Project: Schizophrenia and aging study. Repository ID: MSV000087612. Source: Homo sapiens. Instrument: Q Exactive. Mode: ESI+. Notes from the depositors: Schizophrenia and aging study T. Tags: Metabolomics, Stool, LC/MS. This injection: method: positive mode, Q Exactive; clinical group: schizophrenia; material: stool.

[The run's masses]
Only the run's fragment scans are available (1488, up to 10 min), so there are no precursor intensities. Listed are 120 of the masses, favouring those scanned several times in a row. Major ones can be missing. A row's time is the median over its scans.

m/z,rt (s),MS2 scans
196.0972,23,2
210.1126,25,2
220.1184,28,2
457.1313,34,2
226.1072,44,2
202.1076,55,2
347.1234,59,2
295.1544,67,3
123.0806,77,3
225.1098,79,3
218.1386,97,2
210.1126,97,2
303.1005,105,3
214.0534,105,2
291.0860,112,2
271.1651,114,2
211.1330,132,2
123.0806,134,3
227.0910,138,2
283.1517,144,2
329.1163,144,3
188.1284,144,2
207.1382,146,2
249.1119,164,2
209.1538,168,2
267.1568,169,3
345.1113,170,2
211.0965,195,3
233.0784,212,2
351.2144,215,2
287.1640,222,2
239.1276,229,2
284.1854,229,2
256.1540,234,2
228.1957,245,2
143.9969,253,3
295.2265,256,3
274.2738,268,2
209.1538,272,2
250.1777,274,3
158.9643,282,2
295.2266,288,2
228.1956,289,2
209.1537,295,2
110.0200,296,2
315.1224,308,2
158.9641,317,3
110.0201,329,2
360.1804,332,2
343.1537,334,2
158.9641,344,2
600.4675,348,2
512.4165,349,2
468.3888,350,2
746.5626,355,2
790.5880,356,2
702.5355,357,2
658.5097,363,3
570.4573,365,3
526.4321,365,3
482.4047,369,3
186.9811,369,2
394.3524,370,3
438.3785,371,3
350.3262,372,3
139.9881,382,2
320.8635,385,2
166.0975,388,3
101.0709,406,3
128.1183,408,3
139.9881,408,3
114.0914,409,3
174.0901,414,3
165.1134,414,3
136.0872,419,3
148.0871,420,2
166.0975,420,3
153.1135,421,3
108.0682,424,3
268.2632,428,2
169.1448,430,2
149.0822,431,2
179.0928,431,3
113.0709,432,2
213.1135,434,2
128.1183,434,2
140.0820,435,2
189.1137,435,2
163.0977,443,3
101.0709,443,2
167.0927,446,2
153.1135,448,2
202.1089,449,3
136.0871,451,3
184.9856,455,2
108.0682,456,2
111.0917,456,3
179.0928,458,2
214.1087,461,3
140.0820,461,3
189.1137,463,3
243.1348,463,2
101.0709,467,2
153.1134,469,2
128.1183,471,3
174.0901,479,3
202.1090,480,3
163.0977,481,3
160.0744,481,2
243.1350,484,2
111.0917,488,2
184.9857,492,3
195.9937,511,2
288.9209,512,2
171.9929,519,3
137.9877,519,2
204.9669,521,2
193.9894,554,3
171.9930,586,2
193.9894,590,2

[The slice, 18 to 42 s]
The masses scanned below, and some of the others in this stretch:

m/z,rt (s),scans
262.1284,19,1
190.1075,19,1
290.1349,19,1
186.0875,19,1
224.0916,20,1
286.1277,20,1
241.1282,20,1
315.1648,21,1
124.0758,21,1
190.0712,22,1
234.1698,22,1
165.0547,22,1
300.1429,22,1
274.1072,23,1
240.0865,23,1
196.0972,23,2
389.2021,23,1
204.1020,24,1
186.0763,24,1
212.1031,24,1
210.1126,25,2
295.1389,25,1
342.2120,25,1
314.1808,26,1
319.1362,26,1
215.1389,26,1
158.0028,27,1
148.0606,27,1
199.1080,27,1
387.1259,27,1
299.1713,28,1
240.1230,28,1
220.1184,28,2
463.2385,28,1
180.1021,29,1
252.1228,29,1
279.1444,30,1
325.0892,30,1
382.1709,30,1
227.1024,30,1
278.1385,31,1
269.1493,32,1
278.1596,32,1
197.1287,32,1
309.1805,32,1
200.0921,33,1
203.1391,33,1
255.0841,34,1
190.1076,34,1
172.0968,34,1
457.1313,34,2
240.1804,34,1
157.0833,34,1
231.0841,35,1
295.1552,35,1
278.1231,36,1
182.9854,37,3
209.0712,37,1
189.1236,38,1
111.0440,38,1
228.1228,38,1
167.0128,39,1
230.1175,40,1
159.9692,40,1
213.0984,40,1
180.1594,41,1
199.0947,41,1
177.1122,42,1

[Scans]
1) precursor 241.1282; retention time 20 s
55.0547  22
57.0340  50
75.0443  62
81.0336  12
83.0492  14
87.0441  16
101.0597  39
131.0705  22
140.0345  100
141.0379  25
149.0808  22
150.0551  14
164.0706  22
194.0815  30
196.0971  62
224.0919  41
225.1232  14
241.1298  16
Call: Low-mass fragments fit 149.0808 C6H13O4+, 140.0345 C6H6NO3+, 75.0443 C3H7O2+.

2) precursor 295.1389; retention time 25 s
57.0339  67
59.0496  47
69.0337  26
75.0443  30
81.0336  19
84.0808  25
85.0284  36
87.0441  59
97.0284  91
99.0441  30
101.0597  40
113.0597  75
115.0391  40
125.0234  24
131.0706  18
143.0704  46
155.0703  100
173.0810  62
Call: Low-mass fragments fit 173.0810 C8H13O4+, 143.0704 C7H11O3+, 131.0706 C6H11O3+, 115.0391 C5H7O3+, 113.0597 C6H9O2+, 101.0597 C5H9O2+, 99.0441 C5H7O2+, 87.0441 C4H7O2+, 85.0284 C4H5O2+, 84.0808 C5H10N+, 81.0336 C5H5O+, 75.0443 C3H7O2+, 69.0337 C4H5O+, 59.0496 C3H7O+, 57.0339 C3H5O+. Possible markers: 84.0808 (lysine or pipecolate immonium).

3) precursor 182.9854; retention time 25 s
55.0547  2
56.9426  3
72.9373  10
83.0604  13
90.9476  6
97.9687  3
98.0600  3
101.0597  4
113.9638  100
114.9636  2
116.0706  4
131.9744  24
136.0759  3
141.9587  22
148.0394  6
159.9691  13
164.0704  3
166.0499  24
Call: Reads as inorganic or metal-containing ion. Confidence 0.80.

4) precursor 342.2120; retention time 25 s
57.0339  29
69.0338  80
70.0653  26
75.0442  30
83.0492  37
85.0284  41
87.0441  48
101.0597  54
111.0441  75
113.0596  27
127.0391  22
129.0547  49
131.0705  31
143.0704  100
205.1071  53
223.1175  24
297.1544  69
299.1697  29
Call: Ion formula probably C14H32NO8+. The call may need more than this one scan. Confidence 0.74.
Assigned peaks:
  299.1697 C12H27O8+ loss of C2H5N
  297.1544 C12H25O8+ loss of C2H7N
  223.1175 C9H19O6+
  143.0704 C7H11O3+
  131.0705 C6H11O3+
  129.0547 C6H9O3+
  127.0391 C6H7O3+
  113.0596 C6H9O2+
  111.0441 C6H7O2+
  101.0597 C5H9O2+
  87.0441 C4H7O2+
  85.0284 C4H5O2+
  83.0492 C5H7O+
  75.0442 C3H7O2+
  69.0338 C4H5O+
  57.0339 C3H5O+

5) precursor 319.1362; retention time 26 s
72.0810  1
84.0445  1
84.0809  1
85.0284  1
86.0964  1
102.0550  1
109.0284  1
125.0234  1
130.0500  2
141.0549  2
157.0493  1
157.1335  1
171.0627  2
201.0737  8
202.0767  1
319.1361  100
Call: Low-mass fragments fit 157.1335 C8H17N2O+, 141.0549 C7H9O3+, 130.0500 C5H8NO3+, 125.0234 C6H5O3+, 109.0284 C6H5O2+, 102.0550 C4H8NO2+, 86.0964 C5H12N+, 85.0284 C4H5O2+, 84.0809 C5H10N+, 84.0445 C4H6NO+, 72.0810 C4H10N+.

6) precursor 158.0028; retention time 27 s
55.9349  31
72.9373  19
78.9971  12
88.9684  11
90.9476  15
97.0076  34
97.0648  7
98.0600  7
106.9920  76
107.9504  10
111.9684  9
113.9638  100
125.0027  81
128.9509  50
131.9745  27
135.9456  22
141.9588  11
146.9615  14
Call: Reads as inorganic or metal-containing ion. Confidence 0.80.

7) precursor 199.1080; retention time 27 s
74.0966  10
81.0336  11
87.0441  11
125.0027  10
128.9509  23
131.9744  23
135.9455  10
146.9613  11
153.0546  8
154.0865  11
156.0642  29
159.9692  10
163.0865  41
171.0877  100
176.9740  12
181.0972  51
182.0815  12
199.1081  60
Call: The ion is C9H15N2O3+. This scan alone may not settle the call.

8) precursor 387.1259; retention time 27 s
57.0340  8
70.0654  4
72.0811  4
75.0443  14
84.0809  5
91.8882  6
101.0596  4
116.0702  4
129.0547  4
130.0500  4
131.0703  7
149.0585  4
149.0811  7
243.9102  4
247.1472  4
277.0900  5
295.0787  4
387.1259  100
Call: Low-mass fragments fit 149.0811 C6H13O4+, 131.0703 C6H11O3+, 130.0500 C5H8NO3+, 129.0547 C6H9O3+, 116.0702 C5H10NO2+, 101.0596 C5H9O2+, 84.0809 C5H10N+, 75.0443 C3H7O2+, 72.0811 C4H10N+, 70.0654 C4H8N+, 57.0340 C3H5O+. Possible markers: 84.0809 (lysine or pipecolate immonium), 70.0654 (proline immonium).

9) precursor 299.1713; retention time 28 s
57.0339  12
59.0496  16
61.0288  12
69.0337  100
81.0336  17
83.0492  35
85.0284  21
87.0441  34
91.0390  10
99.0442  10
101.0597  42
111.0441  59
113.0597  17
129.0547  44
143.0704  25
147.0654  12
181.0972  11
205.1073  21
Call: Ion formula probably C12H27O8+. Confidence 0.78.
Assigned peaks:
  205.1073 C9H17O5+
  147.0654 C6H11O4+
  143.0704 C7H11O3+
  129.0547 C6H9O3+
  113.0597 C6H9O2+
  111.0441 C6H7O2+
  101.0597 C5H9O2+
  99.0442 C5H7O2+
  91.0390 C3H7O3+
  87.0441 C4H7O2+
  85.0284 C4H5O2+
  83.0492 C5H7O+
  81.0336 C5H5O+
  69.0337 C4H5O+
  61.0288 C2H5O2+
  59.0496 C3H7O+
  57.0339 C3H5O+

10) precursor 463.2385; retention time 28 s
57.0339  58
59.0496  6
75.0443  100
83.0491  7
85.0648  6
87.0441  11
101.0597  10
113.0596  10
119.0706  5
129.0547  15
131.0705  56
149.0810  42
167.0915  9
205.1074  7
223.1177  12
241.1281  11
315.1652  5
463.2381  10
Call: Ion C18H39O13+, likely [M+H]+ of C18H38O13; structure open. Confidence 0.98. Likely class: Glycerolipids.
Chance of each structure for C18H38O13 [M+H]+:
  OCC(O)COCC(O)COCC(O)COCC(O)COCC(O)COCC(O)CO, p=0.28
  OCC(O)COCC(COCC(COCC(O)CO)OCC(O)CO)OCC(O)CO, p=0.04
  OCC(CO)OCC(COC(CO)CO)OC(COC(CO)CO)COC(CO)CO, p=0.04
  none of these, p=0.64
Assigned peaks:
  463.2381 C18H39O13+ precursor
  315.1652 C12H27O9+
  241.1281 C9H21O7+
  223.1177 C9H19O6+
  205.1074 C9H17O5+
  167.0915 C6H15O5+
  149.0810 C6H13O4+
  131.0705 C6H11O3+
  129.0547 C6H9O3+
  119.0706 C5H11O3+
  113.0596 C6H9O2+
  101.0597 C5H9O2+
  87.0441 C4H7O2+
  85.0648 C5H9O+
  83.0491 C5H7O+
  75.0443 C3H7O2+
  59.0496 C3H7O+
  57.0339 C3H5O+

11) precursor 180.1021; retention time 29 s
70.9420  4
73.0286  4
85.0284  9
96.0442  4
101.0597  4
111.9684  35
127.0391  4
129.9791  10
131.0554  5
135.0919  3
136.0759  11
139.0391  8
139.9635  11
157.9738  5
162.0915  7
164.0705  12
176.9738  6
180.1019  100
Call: The ion is C10H14NO2+. This scan alone may not settle the call.

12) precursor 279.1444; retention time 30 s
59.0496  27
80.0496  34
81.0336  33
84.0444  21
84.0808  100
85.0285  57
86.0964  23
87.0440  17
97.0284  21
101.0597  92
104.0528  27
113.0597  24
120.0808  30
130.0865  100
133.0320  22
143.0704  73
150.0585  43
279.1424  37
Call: Low-mass fragments fit 143.0704 C7H11O3+, 130.0865 C6H12NO2+, 120.0808 C8H10N+, 113.0597 C6H9O2+, 101.0597 C5H9O2+, 87.0440 C4H7O2+, 86.0964 C5H12N+, 85.0285 C4H5O2+, 84.0808 C5H10N+, 84.0444 C4H6NO+, 80.0496 C5H6N+, 59.0496 C3H7O+. Possible markers: 120.0808 (phenylalanine immonium), 86.0964 (leucine or isoleucine immonium), 84.0808 (lysine or pipecolate immonium).

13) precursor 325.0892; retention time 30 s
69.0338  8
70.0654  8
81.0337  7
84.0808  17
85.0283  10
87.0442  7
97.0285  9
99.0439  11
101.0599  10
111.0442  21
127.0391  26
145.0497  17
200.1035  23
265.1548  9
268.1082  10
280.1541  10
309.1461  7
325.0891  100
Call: Low-mass fragments fit 145.0497 C6H9O4+, 127.0391 C6H7O3+, 111.0442 C6H7O2+, 101.0599 C5H9O2+, 99.0439 C5H7O2+, 97.0285 C5H5O2+, 87.0442 C4H7O2+, 85.0283 C4H5O2+, 84.0808 C5H10N+, 81.0337 C5H5O+, 70.0654 C4H8N+, 69.0338 C4H5O+. Possible markers: 84.0808 (lysine or pipecolate immonium), 70.0654 (proline immonium).

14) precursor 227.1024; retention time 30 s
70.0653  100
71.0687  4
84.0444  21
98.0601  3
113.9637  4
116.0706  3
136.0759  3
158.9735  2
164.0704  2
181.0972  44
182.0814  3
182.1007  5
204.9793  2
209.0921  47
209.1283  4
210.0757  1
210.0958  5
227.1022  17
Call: [M+H]+ of C10H14N2O4; probably Cyclo(Pro-Glu), O=C(O)CCC1NC(=O)C2CCCN2C1=O or a near isomer. Confidence 0.74. Likely class: Carboxylic acids and derivatives.
Assigned peaks:
  227.1022 C10H15N2O4+ precursor
  209.0921 C10H13N2O3+ loss of H2O
  181.0972 C9H13N2O2+ loss of CH2O2
  84.0444 C4H6NO+
  70.0653 C4H8N+

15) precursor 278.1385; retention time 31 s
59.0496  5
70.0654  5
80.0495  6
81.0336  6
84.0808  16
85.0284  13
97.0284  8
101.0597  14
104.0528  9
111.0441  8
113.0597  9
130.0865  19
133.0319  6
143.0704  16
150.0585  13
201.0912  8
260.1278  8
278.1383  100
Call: Ion formula probably C15H20NO4+. This scan alone may not settle the call. Confidence 0.81.
Assigned peaks:
  278.1383 C15H20NO4+ precursor
  260.1278 C15H18NO3+ loss of H2O
  201.0912 C13H13O2+ loss of C2H7NO2
  143.0704 C7H11O3+
  130.0865 C6H12NO2+
  113.0597 C6H9O2+
  111.0441 C6H7O2+
  101.0597 C5H9O2+
  97.0284 C5H5O2+
  85.0284 C4H5O2+
  84.0808 C5H10N+
  81.0336 C5H5O+
  80.0495 C5H6N+
  70.0654 C4H8N+
  59.0496 C3H7O+

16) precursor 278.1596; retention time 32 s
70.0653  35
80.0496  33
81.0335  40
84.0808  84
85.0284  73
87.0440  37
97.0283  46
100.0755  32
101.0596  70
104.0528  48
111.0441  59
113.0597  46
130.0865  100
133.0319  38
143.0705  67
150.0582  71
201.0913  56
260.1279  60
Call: Ion C12H24NO6+, likely [M+H]+ of C12H23NO6; structure open. This scan alone may not settle the call. Confidence 0.83.
Assigned peaks:
  143.0705 C7H11O3+
  130.0865 C6H12NO2+
  113.0597 C6H9O2+
  111.0441 C6H7O2+
  101.0596 C5H9O2+
  100.0755 C5H10NO+
  97.0283 C5H5O2+
  87.0440 C4H7O2+
  85.0284 C4H5O2+
  84.0808 C5H10N+
  81.0335 C5H5O+
  80.0496 C5H6N+
  70.0653 C4H8N+

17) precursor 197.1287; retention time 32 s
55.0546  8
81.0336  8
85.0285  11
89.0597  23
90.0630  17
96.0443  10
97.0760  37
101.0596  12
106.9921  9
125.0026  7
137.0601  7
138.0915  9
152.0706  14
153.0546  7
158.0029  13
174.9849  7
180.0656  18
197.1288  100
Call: Ion formula probably C10H17N2O2+. The call may need more than this one scan. Confidence 0.69.
Assigned peaks:
  197.1288 C10H17N2O2+ precursor
  152.0706 C8H10NO2+ loss of C2H7N
  138.0915 C8H12NO+ loss of C2H5NO
  137.0601 C8H9O2+ loss of C2H8N2
  101.0596 C5H9O2+ loss of C5H8N2
  97.0760 C5H9N2+
  96.0443 C5H6NO+
  85.0285 C4H5O2+
  81.0336 C5H5O+
  55.0546 C4H7+

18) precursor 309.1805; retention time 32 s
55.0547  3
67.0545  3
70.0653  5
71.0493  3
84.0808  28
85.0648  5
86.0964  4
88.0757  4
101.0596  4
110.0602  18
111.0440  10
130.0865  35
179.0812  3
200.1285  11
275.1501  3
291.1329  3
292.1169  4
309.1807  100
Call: Ion formula probably C16H25N2O4+. Confidence 0.81.
Assigned peaks:
  309.1807 C16H25N2O4+ precursor
  200.1285 C10H18NO3+
  179.0812 C9H11N2O2+
  130.0865 C6H12NO2+
  111.0440 C6H7O2+
  110.0602 C6H8NO+
  101.0596 C5H9O2+
  88.0757 C4H10NO+
  86.0964 C5H12N+
  85.0648 C5H9O+
  84.0808 C5H10N+
  71.0493 C4H7O+
  70.0653 C4H8N+
  67.0545 C5H7+
  55.0547 C4H7+

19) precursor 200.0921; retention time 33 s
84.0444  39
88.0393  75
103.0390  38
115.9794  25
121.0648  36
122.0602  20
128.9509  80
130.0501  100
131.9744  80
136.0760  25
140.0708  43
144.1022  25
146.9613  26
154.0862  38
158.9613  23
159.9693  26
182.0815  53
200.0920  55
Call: Ion C9H14NO4+, likely [M+H]+ of C9H13NO4; structure open. Confidence 0.73.
Chance of each structure for C9H13NO4 [M+H]+:
  5-oxo-1-(3-oxobutyl)pyrrolidine-2-carboxylic acid, CC(=O)CCN1C(=O)CCC1C(=O)O, p=0.07
  1-butanoyl-5-oxopyrrolidine-2-carboxylic acid, CCCC(=O)N1C(=O)CCC1C(=O)O, p=0.04
  none of these, p=0.89
Assigned peaks:
  200.0920 C9H14NO4+ precursor
  182.0815 C9H12NO3+ loss of H2O
  154.0862 C8H12NO2+ loss of CH2O2
  144.1022 C7H14NO2+ loss of C2O2
  140.0708 C7H10NO2+ loss of C2H4O2
  136.0760 C8H10NO+ loss of CH2O2 + H2O
  130.0501 C5H8NO3+ loss of C4H6O
  122.0602 C7H8NO+ loss of C2H6O3
  121.0648 C8H9O+ loss of CH5NO3
  103.0390 C4H7O3+ loss of C5H7NO
  88.0393 C3H6NO2+
  84.0444 C4H6NO+

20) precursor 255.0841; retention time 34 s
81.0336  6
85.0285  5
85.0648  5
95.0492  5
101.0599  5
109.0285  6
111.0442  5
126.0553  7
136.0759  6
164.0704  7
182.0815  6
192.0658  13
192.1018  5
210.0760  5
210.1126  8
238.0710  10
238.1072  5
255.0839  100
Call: Low-mass fragments fit 136.0759 C8H10NO+, 126.0553 C6H8NO2+, 111.0442 C6H7O2+, 101.0599 C5H9O2+, 95.0492 C6H7O+, 85.0648 C5H9O+, 85.0285 C4H5O2+, 81.0336 C5H5O+. Possible markers: 136.0759 (tyrosine immonium).

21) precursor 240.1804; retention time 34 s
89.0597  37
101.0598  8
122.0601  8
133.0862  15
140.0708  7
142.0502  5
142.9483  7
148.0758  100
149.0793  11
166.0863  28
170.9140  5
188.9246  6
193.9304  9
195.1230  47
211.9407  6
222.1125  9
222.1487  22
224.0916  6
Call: The ion is C10H26NO5+. This scan alone may not settle the call. Some main peaks are unassigned, so the spectrum may be mixed.

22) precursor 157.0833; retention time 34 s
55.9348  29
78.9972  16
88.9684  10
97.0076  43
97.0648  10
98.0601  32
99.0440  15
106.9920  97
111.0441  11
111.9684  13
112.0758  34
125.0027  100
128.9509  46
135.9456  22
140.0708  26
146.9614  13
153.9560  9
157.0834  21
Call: Ion formula probably C6H14NaO3+. The call may need more than this one scan. Some main peaks are unassigned, so the spectrum may be mixed.

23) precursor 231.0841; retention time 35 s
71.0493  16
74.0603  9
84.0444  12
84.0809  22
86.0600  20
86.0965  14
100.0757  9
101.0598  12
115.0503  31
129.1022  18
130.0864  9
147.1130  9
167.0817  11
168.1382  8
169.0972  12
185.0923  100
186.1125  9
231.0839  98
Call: Low-mass fragments fit 167.0817 C8H11N2O2+, 115.0503 C4H7N2O2+, 101.0598 C5H9O2+, 100.0757 C5H10NO+, 86.0600 C4H8NO+, 84.0809 C5H10N+, 84.0444 C4H6NO+, 74.0603 C3H8NO+, 71.0493 C4H7O+. Possible markers: 84.0809 (lysine or pipecolate immonium).

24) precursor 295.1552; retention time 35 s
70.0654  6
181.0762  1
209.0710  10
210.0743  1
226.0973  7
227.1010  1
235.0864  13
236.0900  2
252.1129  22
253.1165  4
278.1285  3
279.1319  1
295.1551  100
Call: Ion C17H19N4O+, likely [M+H]+ of C17H18N4O; structure open. Confidence 1.00. Likely class: Benzodiazepines.
Chance of each structure for C17H18N4O [M+H]+:
  O=C1CC=CC2=C1C(N1CCNCC1)=Nc1ccccc1N2, p=0.24
  6-piperazin-1-yl-11H-benzo[b][1,4]benzodiazepin-3-ol, Oc1ccc2c(c1)N=C(N1CCNCC1)c1ccccc1N2, p=0.12
  none of these, p=0.64
Assigned peaks:
  295.1551 C17H19N4O+ precursor
  278.1285 C17H16N3O+ loss of NH3
  252.1129 C15H14N3O+ loss of C2H5N
  235.0864 C15H11N2O+ loss of C2H8N2
  226.0973 C13H12N3O+ loss of C4H7N
  209.0710 C13H9N2O+ loss of C4H10N2
  70.0654 C4H8N+

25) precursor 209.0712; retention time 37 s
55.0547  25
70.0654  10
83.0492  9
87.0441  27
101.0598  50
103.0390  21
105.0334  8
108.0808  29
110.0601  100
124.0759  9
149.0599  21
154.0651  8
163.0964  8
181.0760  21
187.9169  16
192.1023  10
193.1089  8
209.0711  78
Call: Ion formula probably C13H9N2O+. This scan alone may not settle the call.

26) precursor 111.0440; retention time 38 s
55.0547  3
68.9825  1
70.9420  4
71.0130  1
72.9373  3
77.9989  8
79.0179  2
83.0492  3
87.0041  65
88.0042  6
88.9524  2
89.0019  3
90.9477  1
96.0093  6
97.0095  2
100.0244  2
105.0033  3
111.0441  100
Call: The ion is C6H7O2+. This scan alone may not settle the call.

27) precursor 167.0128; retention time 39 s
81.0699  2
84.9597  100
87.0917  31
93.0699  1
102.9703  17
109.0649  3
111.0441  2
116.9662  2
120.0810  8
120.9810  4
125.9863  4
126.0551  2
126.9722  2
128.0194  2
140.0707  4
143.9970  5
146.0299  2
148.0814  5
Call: Reads as inorganic or metal-containing ion. Confidence 0.80.

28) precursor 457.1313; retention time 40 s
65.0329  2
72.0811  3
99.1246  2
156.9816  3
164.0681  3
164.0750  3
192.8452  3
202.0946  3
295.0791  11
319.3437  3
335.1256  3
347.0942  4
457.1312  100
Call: Ion formula probably C18H26NaO12+.

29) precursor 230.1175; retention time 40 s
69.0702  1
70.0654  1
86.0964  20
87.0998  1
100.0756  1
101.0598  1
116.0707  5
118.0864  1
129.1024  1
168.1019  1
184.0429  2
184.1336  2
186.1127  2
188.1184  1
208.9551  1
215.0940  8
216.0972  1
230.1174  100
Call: Ion C14H16NO2+, likely [M+H]+ of C14H15NO2; structure open.

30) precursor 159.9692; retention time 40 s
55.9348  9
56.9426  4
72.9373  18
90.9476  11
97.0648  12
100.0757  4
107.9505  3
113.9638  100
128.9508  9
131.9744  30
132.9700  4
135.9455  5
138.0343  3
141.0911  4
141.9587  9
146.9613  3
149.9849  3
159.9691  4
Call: Reads as inorganic or metal-containing ion. Confidence 0.80.

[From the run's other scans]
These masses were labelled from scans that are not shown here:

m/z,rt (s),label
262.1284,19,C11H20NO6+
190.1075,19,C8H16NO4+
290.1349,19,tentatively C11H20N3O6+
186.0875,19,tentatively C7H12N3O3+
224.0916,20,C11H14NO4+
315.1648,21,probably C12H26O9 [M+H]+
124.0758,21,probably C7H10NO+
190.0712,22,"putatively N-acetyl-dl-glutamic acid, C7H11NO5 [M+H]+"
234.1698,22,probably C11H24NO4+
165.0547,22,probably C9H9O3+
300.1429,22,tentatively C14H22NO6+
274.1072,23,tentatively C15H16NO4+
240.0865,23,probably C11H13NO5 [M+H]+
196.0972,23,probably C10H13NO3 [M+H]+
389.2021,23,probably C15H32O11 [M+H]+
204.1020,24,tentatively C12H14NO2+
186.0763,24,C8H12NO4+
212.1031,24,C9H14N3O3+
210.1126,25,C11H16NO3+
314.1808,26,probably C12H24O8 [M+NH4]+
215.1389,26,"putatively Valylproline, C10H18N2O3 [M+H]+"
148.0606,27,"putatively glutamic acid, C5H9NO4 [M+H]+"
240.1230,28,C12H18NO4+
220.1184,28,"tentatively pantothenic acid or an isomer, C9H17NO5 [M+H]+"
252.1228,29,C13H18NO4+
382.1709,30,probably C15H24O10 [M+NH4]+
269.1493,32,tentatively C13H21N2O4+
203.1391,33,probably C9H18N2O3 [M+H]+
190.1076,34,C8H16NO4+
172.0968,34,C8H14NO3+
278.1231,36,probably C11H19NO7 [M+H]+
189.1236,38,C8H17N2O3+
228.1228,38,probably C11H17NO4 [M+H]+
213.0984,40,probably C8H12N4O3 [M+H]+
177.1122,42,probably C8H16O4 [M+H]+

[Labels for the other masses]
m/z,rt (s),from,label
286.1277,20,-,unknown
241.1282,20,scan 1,unknown
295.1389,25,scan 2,unknown
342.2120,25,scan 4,tentatively C14H32NO8+
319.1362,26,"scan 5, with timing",probably [M+Na]+ of the molecule that gives 314.1808 (C12H24O8)
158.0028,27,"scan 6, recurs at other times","probably an inorganic or metal-containing ion (perhaps background, or a peak's tail)"
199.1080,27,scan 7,probably C9H15N2O3+
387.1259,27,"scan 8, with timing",probably [M+Na]+ of the molecule that gives 382.1709 (C15H24O10)
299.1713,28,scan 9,tentatively C12H27O8+
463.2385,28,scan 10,probably C18H38O13 [M+H]+
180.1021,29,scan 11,probably C10H14NO2+
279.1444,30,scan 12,unknown
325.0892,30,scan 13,unknown
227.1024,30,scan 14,"likely Cyclo(Pro-Glu) or an isomer, C10H14N2O4 [M+H]+"
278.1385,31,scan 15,tentatively C15H20NO4+
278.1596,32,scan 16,probably C12H23NO6 [M+H]+
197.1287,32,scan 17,tentatively C10H17N2O2+
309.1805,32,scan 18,tentatively C16H25N2O4+
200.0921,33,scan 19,probably C9H13NO4 [M+H]+
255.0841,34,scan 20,unknown
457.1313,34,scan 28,tentatively C18H26NaO12+
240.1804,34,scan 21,probably C10H26NO5+ (the spectrum may be mixed)
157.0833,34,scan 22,tentatively C6H14NaO3+ (the spectrum may be mixed)
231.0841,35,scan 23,unknown
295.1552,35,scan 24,probably C17H18N4O [M+H]+
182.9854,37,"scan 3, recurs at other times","probably an inorganic or metal-containing ion (perhaps background, or a peak's tail)"
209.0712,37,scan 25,tentatively C13H9N2O+
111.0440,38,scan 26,probably C6H7O2+
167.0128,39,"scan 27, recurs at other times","probably an inorganic or metal-containing ion (perhaps background, or a peak's tail)"
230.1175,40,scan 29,probably C14H15NO2 [M+H]+
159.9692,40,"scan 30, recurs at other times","probably an inorganic or metal-containing ion (perhaps background, or a peak's tail)"
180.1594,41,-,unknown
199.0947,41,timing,probably [M+Na]+ of the molecule that gives 177.1122 (C8H16O4)

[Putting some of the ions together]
- At 26 s, 2 masses probably come from one molecule, C12H24O8: 314.1808 [M+NH4]+ and 319.1362 [M+Na]+.
- At 30 s, 2 masses probably come from one molecule, C15H24O10: 382.1709 [M+NH4]+ and 387.1259 [M+Na]+.
- At 42 s, 2 masses probably come from one molecule, C8H16O4: 177.1122 [M+H]+ and 199.0947 [M+Na]+.